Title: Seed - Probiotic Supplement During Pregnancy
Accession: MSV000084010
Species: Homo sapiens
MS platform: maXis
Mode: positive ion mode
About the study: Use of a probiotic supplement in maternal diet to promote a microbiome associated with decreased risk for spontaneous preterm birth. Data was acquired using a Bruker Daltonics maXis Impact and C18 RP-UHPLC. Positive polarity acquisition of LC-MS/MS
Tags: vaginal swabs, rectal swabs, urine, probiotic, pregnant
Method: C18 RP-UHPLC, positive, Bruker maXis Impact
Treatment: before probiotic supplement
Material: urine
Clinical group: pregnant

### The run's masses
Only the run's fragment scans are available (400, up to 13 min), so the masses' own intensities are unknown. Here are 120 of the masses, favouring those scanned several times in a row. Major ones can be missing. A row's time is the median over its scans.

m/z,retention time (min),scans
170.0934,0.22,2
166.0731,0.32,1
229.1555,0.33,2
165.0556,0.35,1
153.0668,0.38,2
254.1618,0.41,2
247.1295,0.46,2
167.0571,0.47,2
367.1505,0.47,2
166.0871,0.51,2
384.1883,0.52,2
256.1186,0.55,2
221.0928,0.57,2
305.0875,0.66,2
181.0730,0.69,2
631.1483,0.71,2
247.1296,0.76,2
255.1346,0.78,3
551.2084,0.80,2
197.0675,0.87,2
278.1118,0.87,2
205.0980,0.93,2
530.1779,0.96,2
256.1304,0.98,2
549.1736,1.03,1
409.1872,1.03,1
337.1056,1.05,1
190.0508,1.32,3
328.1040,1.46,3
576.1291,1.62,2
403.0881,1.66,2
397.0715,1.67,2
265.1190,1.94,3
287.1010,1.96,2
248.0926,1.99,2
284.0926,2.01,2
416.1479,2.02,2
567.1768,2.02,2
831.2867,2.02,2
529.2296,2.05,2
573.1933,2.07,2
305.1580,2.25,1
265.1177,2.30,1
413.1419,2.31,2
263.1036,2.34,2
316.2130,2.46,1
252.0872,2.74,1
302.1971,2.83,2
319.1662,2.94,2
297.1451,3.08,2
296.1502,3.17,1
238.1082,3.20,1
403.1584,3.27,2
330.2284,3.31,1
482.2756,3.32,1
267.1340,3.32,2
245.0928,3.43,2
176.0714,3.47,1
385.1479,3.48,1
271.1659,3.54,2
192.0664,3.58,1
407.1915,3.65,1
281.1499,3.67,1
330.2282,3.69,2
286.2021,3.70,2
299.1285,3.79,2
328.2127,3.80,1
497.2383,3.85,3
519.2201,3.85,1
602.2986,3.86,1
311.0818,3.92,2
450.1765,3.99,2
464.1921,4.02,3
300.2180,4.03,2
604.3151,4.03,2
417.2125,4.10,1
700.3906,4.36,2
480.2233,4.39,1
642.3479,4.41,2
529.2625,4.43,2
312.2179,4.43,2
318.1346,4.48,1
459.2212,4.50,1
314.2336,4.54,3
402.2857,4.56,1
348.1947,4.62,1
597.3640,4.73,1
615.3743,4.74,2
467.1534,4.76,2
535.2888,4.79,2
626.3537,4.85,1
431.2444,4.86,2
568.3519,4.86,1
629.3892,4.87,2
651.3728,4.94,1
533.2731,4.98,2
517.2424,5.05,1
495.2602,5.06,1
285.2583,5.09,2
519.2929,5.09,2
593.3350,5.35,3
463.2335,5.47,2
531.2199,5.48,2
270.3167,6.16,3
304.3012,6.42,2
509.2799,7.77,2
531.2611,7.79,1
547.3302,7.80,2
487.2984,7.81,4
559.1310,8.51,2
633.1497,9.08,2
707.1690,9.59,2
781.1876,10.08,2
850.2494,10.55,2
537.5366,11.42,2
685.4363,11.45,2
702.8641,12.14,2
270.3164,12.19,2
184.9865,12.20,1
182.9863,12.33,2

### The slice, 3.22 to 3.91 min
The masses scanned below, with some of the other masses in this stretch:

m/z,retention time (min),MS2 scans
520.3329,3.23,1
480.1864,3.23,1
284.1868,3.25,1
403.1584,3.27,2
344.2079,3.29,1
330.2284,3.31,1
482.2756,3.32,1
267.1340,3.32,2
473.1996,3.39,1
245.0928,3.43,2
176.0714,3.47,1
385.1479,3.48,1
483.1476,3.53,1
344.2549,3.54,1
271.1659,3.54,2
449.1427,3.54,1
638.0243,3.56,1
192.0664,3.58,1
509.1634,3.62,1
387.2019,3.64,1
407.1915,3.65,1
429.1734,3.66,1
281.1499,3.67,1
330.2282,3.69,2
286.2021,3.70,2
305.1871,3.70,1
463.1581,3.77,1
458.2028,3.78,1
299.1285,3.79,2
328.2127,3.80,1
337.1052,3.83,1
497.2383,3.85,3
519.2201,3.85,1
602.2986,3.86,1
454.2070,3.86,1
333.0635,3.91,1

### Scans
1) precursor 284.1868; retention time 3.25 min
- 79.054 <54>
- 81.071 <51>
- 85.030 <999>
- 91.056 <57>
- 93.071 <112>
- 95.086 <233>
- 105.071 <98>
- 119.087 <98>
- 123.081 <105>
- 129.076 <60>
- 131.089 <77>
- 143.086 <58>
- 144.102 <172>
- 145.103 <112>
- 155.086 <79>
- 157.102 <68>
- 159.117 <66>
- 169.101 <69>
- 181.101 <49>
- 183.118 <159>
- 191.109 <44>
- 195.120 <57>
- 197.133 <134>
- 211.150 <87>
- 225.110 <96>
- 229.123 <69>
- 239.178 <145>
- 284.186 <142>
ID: Composition C15H26NO4+; not identified further. A better scan would help confirm this. (p = 0.92).
Fragment ions:
  284.186: C15H26NO4+ (precursor)
  191.109: C12H15O2+
  183.118: C14H15+
  181.101: C14H13+
  169.101: C13H13+
  159.117: C12H15+
  157.102: C12H13+
  155.086: C12H11+
  145.103: C11H13+
  144.102: C7H14NO2+
  143.086: C11H11+
  123.081: C8H11O+
  119.087: C9H11+
  105.071: C8H9+
  95.086: C7H11+
  93.071: C7H9+
  85.030: C4H5O2+
  81.071: C6H9+
  79.054: C6H7+

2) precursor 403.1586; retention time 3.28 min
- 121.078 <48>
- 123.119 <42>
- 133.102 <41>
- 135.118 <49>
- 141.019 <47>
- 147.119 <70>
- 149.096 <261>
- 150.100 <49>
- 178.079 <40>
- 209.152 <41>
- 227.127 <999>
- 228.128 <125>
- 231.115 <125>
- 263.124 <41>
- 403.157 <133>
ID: C16H28NaO10+; most likely C16H28O10 as [M+Na]+. No structure assigned. (p = 0.77).
Fragment ions:
  403.157: C16H28NaO10+ (precursor)
  227.127: C10H20NaO4+
  209.152: C11H22NaO2+
  141.019: C6H5O4+
  135.118: C10H15+
  133.102: C10H13+

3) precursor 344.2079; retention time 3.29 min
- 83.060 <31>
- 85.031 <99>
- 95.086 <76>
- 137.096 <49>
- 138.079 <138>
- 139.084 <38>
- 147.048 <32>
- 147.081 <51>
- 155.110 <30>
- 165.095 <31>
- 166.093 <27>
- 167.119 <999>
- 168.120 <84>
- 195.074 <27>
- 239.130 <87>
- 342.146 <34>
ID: Composition C17H30NO6+; not identified further. A better scan would help confirm this. Some main peaks are unassigned, so the spectrum may be mixed.

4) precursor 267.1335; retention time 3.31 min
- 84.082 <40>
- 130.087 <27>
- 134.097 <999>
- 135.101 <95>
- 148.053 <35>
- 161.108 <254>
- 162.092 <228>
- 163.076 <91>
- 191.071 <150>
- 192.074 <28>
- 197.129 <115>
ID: C13H19N2O4+; most likely C13H18N2O4 as [M+H]+. No structure assigned. (p = 0.82). Likely class: Carboxylic acids and derivatives. A better scan would help confirm this.
Fragment ions:
  197.129: C10H17N2O2+ (C3H2O2 lost)
  191.071: C11H11O3+ (C2H8N2O lost)
  163.076: C10H11O2+
  162.092: C10H12NO+
  161.108: C10H13N2+
  134.097: C9H12N+
  84.082: C5H10N+
Candidates for C13H18N2O4 [M+H]+, with the chance of each:
  0.16 CC(=O)NC(CCCCn1cccc1C=O)C(=O)O (in silico)
  0.84 none of these

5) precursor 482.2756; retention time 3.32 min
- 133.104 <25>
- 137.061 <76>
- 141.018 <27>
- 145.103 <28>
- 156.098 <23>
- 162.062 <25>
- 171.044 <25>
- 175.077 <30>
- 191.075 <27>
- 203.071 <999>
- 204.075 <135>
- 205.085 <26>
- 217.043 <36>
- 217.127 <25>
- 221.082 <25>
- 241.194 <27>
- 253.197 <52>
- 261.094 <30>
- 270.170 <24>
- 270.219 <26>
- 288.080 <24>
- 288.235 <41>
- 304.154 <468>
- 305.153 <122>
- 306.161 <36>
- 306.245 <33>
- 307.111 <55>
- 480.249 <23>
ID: Composition C25H40NO8+; not identified further. A better scan would help confirm this. (p = 0.93).
Fragment ions:
  288.235: C19H30NO+
  253.197: C19H25+
  203.071: C12H11O3+
  137.061: C8H9O2+

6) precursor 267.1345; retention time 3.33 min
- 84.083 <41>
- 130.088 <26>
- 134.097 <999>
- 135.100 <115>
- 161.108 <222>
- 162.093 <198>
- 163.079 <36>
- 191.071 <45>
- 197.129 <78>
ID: C13H19N2O4+; most likely C13H18N2O4 as [M+H]+. No structure assigned. (p = 0.84). Likely class: Carboxylic acids and derivatives. A better scan would help confirm this.
Fragment ions:
  197.129: C10H17N2O2+ (C3H2O2 lost)
  191.071: C11H11O3+ (C2H8N2O lost)
  162.093: C10H12NO+
  161.108: C10H13N2+
  134.097: C9H12N+
Candidates for C13H18N2O4 [M+H]+, with the chance of each:
  0.18 CC(=O)NC(CCCCn1cccc1C=O)C(=O)O (in silico)
  0.82 none of these

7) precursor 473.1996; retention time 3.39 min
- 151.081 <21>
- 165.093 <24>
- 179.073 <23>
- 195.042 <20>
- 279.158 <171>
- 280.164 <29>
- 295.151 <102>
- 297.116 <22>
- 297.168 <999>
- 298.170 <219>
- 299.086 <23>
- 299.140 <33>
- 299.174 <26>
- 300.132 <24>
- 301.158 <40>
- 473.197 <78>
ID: C20H34NaO11+; most likely C20H34O11 as [M+Na]+. No structure assigned. (p = 0.77).
Fragment ions:
  297.168: C14H26NaO5+
  295.151: C14H24NaO5+
  279.158: C14H24NaO4+

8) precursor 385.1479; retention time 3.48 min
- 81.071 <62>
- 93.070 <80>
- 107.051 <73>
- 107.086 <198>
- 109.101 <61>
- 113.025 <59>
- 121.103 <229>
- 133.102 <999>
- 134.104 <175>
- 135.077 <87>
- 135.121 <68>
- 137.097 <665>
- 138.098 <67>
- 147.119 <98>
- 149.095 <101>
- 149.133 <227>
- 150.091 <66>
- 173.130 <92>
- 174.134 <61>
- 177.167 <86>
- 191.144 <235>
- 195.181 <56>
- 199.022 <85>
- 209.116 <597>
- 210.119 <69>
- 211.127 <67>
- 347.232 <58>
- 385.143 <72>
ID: Ion formula probably C16H26NaO9+. (p = 0.54).
Fragment ions:
  209.116: C10H18NaO3+
  199.022: C6H8NaO6+
  191.144: C13H19O+
  149.133: C11H17+
  149.095: C8H14NaO+
  147.119: C11H15+
  137.097: C9H13O+
  133.102: C10H13+
  121.103: C9H13+
  113.025: C5H5O3+
  109.101: C8H13+
  107.086: C8H11+
  107.051: C7H7O+
  93.070: C7H9+
  81.071: C6H9+

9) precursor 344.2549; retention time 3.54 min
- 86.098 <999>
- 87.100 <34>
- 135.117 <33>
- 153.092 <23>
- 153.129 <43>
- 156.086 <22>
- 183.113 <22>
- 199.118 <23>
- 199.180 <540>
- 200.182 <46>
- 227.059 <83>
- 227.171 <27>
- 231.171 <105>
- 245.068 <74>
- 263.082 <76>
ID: C17H34N3O4+; most likely C17H33N3O4 as [M+H]+. No structure assigned. (p = 0.80).
Fragment ions:
  231.171: C11H23N2O3+
  199.180: C11H23N2O+
  153.129: C10H17O+
  86.098: C5H12N+

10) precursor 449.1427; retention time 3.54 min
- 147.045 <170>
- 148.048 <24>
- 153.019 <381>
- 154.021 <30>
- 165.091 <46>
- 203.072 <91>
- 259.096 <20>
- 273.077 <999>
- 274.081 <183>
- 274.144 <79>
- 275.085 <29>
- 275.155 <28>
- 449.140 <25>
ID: C20H26NaO10+; most likely C20H26O10 as [M+Na]+. No structure assigned. A better scan would help confirm this. (p = 0.74).
Fragment ions:
  449.140: C20H26NaO10+ (precursor)
  203.072: C12H11O3+
  165.091: C8H14NaO2+
  153.019: C7H5O4+
  147.045: C9H7O2+

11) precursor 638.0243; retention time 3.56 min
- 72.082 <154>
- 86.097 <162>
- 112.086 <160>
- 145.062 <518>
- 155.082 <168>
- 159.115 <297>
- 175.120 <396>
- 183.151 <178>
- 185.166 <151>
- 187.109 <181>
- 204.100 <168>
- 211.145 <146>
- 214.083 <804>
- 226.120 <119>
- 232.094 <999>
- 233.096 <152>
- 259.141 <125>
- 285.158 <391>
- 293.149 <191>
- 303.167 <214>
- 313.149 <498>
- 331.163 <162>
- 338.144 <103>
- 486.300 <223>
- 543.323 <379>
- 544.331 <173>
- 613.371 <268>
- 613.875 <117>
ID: Low-mass fragments fit 86.097 C5H12N+, 72.082 C4H10N+. Commonly read as 86.097 (leucine or isoleucine immonium), though other structures fit.

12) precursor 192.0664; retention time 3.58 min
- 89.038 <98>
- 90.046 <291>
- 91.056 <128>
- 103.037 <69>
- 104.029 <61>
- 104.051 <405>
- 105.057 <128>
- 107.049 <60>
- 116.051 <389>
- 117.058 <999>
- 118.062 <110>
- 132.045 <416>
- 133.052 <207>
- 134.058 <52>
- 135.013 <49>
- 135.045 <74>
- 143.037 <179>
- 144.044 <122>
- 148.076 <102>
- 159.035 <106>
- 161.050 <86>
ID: [M+H]+ of C10H9NO3; best candidate, uncertain: 1-Methoxyindole-3-carboxylic acid, COn1cc(C(=O)O)c2ccccc21. (p = 0.64). Likely class: Indoles and derivatives.
Fragment ions:
  148.076: C9H10NO+ (CO2 lost)
  143.037: C9H5NO+•
  135.045: C8H7O2+ (C2H3NO lost)
  133.052: C8H7NO+•
  132.045: C8H6NO+ (C2H4O2 lost)
  117.058: C8H7N+•
  116.051: C8H6N+ (C2H4O3 lost)
  107.049: C7H7O+ (C3H3NO2 lost)
  104.051: C7H6N+ (C3H4O3 lost)
  91.056: C7H7+
  90.046: C7H6+•
Candidates for C10H9NO3 [M+H]+, with the chance of each:
  0.64 1-Methoxyindole-3-carboxylic acid, COn1cc(C(=O)O)c2ccccc21
  0.36 none of these

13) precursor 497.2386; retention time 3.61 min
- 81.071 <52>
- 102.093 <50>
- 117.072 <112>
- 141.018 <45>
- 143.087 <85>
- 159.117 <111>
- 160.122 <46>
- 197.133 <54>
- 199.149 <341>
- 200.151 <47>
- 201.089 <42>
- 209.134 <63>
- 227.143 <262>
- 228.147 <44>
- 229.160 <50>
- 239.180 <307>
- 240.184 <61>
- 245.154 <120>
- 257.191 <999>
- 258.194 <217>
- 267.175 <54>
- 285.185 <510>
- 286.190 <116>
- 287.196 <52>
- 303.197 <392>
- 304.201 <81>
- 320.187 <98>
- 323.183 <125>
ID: C25H37O10+; most likely C25H36O10 as [M+H]+. No structure assigned. (p = 0.87).
Fragment ions:
  303.197: C19H27O3+
  285.185: C19H25O2+
  267.175: C19H23O+
  257.191: C18H25O+
  245.154: C16H21O2+
  239.180: C18H23+
  229.160: C16H21O+
  227.143: C16H19O+
  209.134: C16H17+
  199.149: C15H19+
  197.133: C15H17+
  159.117: C12H15+
  143.087: C11H11+
  81.071: C6H9+

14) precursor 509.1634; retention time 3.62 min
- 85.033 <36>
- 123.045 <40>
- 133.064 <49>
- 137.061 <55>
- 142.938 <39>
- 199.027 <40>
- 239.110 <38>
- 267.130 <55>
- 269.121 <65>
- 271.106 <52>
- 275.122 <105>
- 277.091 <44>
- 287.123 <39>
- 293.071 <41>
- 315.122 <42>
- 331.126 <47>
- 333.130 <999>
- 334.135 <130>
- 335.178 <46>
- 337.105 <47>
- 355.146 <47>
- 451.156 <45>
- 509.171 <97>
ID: Ion formula probably C22H30NaO12+. A better scan would help confirm this.

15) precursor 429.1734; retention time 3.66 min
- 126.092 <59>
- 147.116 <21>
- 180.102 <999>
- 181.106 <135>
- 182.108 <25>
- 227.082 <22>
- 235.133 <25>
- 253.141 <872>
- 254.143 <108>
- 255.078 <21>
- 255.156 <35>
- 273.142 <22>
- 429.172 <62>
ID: Composition C18H30NaO10+; not identified further. A better scan would help confirm this. Some main peaks are unassigned, so the spectrum may be mixed.

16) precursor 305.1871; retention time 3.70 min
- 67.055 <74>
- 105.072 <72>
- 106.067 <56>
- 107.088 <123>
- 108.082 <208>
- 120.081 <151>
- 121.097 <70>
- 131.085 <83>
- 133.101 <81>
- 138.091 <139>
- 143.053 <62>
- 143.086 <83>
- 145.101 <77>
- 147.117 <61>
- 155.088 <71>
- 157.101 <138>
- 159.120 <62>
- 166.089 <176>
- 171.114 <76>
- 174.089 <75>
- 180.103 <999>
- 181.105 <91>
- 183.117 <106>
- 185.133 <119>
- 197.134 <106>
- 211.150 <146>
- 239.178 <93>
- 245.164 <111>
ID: Ion formula probably C17H25N2O3+. (p = 0.52).
Fragment ions:
  239.178: C13H23N2O2+ (C4H2O lost)
  211.150: C16H19+ (CH6N2O3 lost)
  197.134: C15H17+
  185.133: C14H17+
  183.117: C14H15+
  180.103: C10H14NO2+
  171.114: C8H15N2O2+
  155.088: C12H11+
  147.117: C11H15+
  145.101: C11H13+
  143.086: C11H11+
  131.085: C10H11+
  121.097: C4H13N2O2+
  120.081: C8H10N+
  108.082: C7H10N+
  105.072: C8H9+
  67.055: C5H7+

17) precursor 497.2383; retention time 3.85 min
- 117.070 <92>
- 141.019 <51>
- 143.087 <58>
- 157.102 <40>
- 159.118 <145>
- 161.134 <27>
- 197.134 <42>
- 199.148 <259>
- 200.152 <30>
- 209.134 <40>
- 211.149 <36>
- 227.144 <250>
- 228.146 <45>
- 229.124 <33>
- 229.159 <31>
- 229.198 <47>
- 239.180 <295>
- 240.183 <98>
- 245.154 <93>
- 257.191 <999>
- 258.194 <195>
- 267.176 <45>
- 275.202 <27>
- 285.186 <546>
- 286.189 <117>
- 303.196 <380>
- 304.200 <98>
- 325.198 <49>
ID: C25H37O10+; most likely C25H36O10 as [M+H]+. No structure assigned. (p = 0.88).
Fragment ions:
  303.196: C19H27O3+
  285.186: C19H25O2+
  267.176: C19H23O+
  257.191: C18H25O+
  245.154: C16H21O2+
  239.180: C18H23+
  229.198: C17H25+
  227.144: C16H19O+
  199.148: C15H19+
  197.134: C15H17+
  159.118: C12H15+
  157.102: C12H13+
  143.087: C11H11+
  141.019: C6H5O4+
  117.070: C9H9+

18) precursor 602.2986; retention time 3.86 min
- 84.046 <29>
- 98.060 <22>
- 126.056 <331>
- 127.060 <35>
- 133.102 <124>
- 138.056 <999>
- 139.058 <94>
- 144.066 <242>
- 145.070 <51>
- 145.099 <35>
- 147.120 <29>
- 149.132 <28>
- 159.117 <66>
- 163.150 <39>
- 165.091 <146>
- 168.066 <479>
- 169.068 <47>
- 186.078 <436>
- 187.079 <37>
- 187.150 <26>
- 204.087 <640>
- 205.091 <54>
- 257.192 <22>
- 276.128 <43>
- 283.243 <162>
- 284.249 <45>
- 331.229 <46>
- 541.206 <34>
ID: Ion formula probably C29H48NO10S+. (p = 0.61).
Fragment ions:
  331.229: C21H31O3+
  283.243: C21H31+
  276.128: C12H22NO4S+
  204.087: C8H14NO5+
  186.078: C8H12NO4+
  168.066: C8H10NO3+
  165.091: C10H13O2+
  159.117: C12H15+
  144.066: C6H10NO3+
  138.056: C7H8NO2+
  133.102: C10H13+
  126.056: C6H8NO2+

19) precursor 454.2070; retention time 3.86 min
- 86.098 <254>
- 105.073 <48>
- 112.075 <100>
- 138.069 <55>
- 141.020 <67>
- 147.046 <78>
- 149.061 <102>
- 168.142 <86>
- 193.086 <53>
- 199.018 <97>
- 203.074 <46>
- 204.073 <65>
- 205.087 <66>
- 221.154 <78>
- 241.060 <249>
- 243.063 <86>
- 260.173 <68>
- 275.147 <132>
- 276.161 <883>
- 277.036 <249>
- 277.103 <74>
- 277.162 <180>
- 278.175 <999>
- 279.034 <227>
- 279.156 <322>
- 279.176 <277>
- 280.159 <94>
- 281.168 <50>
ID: C22H32NO9+; most likely C22H31NO9 as [M+H]+. No structure assigned. A better scan would help confirm this. (p = 0.78).
Fragment ions:
  278.175: C16H24NO3+
  276.161: C16H22NO3+
  275.147: C20H19O+
  241.060: C10H11NO6+•
  221.154: C14H21O2+
  205.087: C12H13O3+
  193.086: C11H13O3+
  149.061: C9H9O2+
  141.020: C6H5O4+
  112.075: C6H10NO+
  86.098: C5H12N+
Candidates for C22H31NO9 [M+H]+, with the chance of each:
  0.06 O=C(O)C1OC(Oc2cc(CCCCC(=O)N3CCCCC3)ccc2O)C(O)C(O)C1O (in silico)
  0.05 O=C(O)C1OC(Oc2ccc(CCCCC(=O)N3CCCCC3)cc2O)C(O)C(O)C1O (in silico)
  0.89 none of these

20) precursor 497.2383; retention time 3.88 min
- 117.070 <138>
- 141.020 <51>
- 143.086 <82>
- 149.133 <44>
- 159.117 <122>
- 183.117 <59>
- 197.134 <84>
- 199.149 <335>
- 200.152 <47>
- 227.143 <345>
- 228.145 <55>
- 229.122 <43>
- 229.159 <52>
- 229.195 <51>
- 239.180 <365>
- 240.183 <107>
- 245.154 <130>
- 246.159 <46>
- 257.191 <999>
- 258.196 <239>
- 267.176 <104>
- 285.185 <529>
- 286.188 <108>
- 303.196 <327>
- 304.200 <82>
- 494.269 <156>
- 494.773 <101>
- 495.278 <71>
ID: C25H37O10+; most likely C25H36O10 as [M+H]+. No structure assigned. (p = 0.87).
Fragment ions:
  303.196: C19H27O3+
  285.185: C19H25O2+
  267.176: C19H23O+
  257.191: C18H25O+
  245.154: C16H21O2+
  239.180: C18H23+
  229.159: C16H21O+
  229.122: C15H17O2+
  227.143: C16H19O+
  199.149: C15H19+
  197.134: C15H17+
  183.117: C14H15+
  159.117: C12H15+
  149.133: C11H17+
  143.086: C11H11+
  141.020: C6H5O4+
  117.070: C9H9+

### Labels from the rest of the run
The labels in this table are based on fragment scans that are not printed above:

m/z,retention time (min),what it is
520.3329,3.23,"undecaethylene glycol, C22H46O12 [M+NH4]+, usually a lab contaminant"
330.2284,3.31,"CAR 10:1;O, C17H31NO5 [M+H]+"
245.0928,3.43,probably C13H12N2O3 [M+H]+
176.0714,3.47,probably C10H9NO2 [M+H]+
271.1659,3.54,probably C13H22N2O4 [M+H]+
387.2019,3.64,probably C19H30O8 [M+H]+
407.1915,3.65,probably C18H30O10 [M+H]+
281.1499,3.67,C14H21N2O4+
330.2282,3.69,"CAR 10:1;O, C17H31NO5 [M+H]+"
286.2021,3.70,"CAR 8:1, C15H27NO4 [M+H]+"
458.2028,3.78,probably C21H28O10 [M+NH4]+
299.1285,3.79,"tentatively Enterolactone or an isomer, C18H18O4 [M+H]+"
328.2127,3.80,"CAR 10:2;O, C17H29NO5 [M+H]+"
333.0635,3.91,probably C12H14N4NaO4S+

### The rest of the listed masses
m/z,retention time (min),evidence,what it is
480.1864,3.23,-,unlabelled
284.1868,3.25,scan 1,probably C15H26NO4+
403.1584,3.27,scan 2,probably C16H28O10 [M+Na]+
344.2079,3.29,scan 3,probably C17H30NO6+ (the spectrum may be mixed)
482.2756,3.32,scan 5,probably C25H40NO8+
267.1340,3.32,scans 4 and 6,probably C13H18N2O4 [M+H]+
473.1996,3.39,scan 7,probably C20H34O11 [M+Na]+
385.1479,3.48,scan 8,tentatively C16H26NaO9+
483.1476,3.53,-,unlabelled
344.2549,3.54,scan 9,probably C17H33N3O4 [M+H]+
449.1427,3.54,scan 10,probably C20H26O10 [M+Na]+
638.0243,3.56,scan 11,unlabelled
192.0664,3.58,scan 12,"tentatively 1-Methoxyindole-3-carboxylic acid, C10H9NO3 [M+H]+"
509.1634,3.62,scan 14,tentatively C22H30NaO12+
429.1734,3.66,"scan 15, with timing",probably [M+Na]+ of the molecule that gives 407.1915 (C18H30O10)
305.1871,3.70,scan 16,tentatively C17H25N2O3+
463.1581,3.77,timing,probably [M+Na]+ of the molecule that gives 458.2028 (C21H28O10)
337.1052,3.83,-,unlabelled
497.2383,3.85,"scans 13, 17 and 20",probably C25H36O10 [M+H]+
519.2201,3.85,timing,probably [M+Na]+ of the molecule that gives 497.2383 (C25H36O10)
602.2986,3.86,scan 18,tentatively C29H48NO10S+
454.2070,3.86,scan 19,probably C22H31NO9 [M+H]+

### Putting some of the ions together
- At 3.65 min, 2 masses probably come from one molecule, C18H30O10: 407.1915 [M+H]+ and 429.1734 [M+Na]+.
- At 3.78 min, 2 masses probably come from one molecule, C21H28O10: 458.2028 [M+NH4]+ and 463.1581 [M+Na]+.
- At 3.85 min, 2 masses probably come from one molecule, C25H36O10: 497.2383 [M+H]+ and 519.2201 [M+Na]+.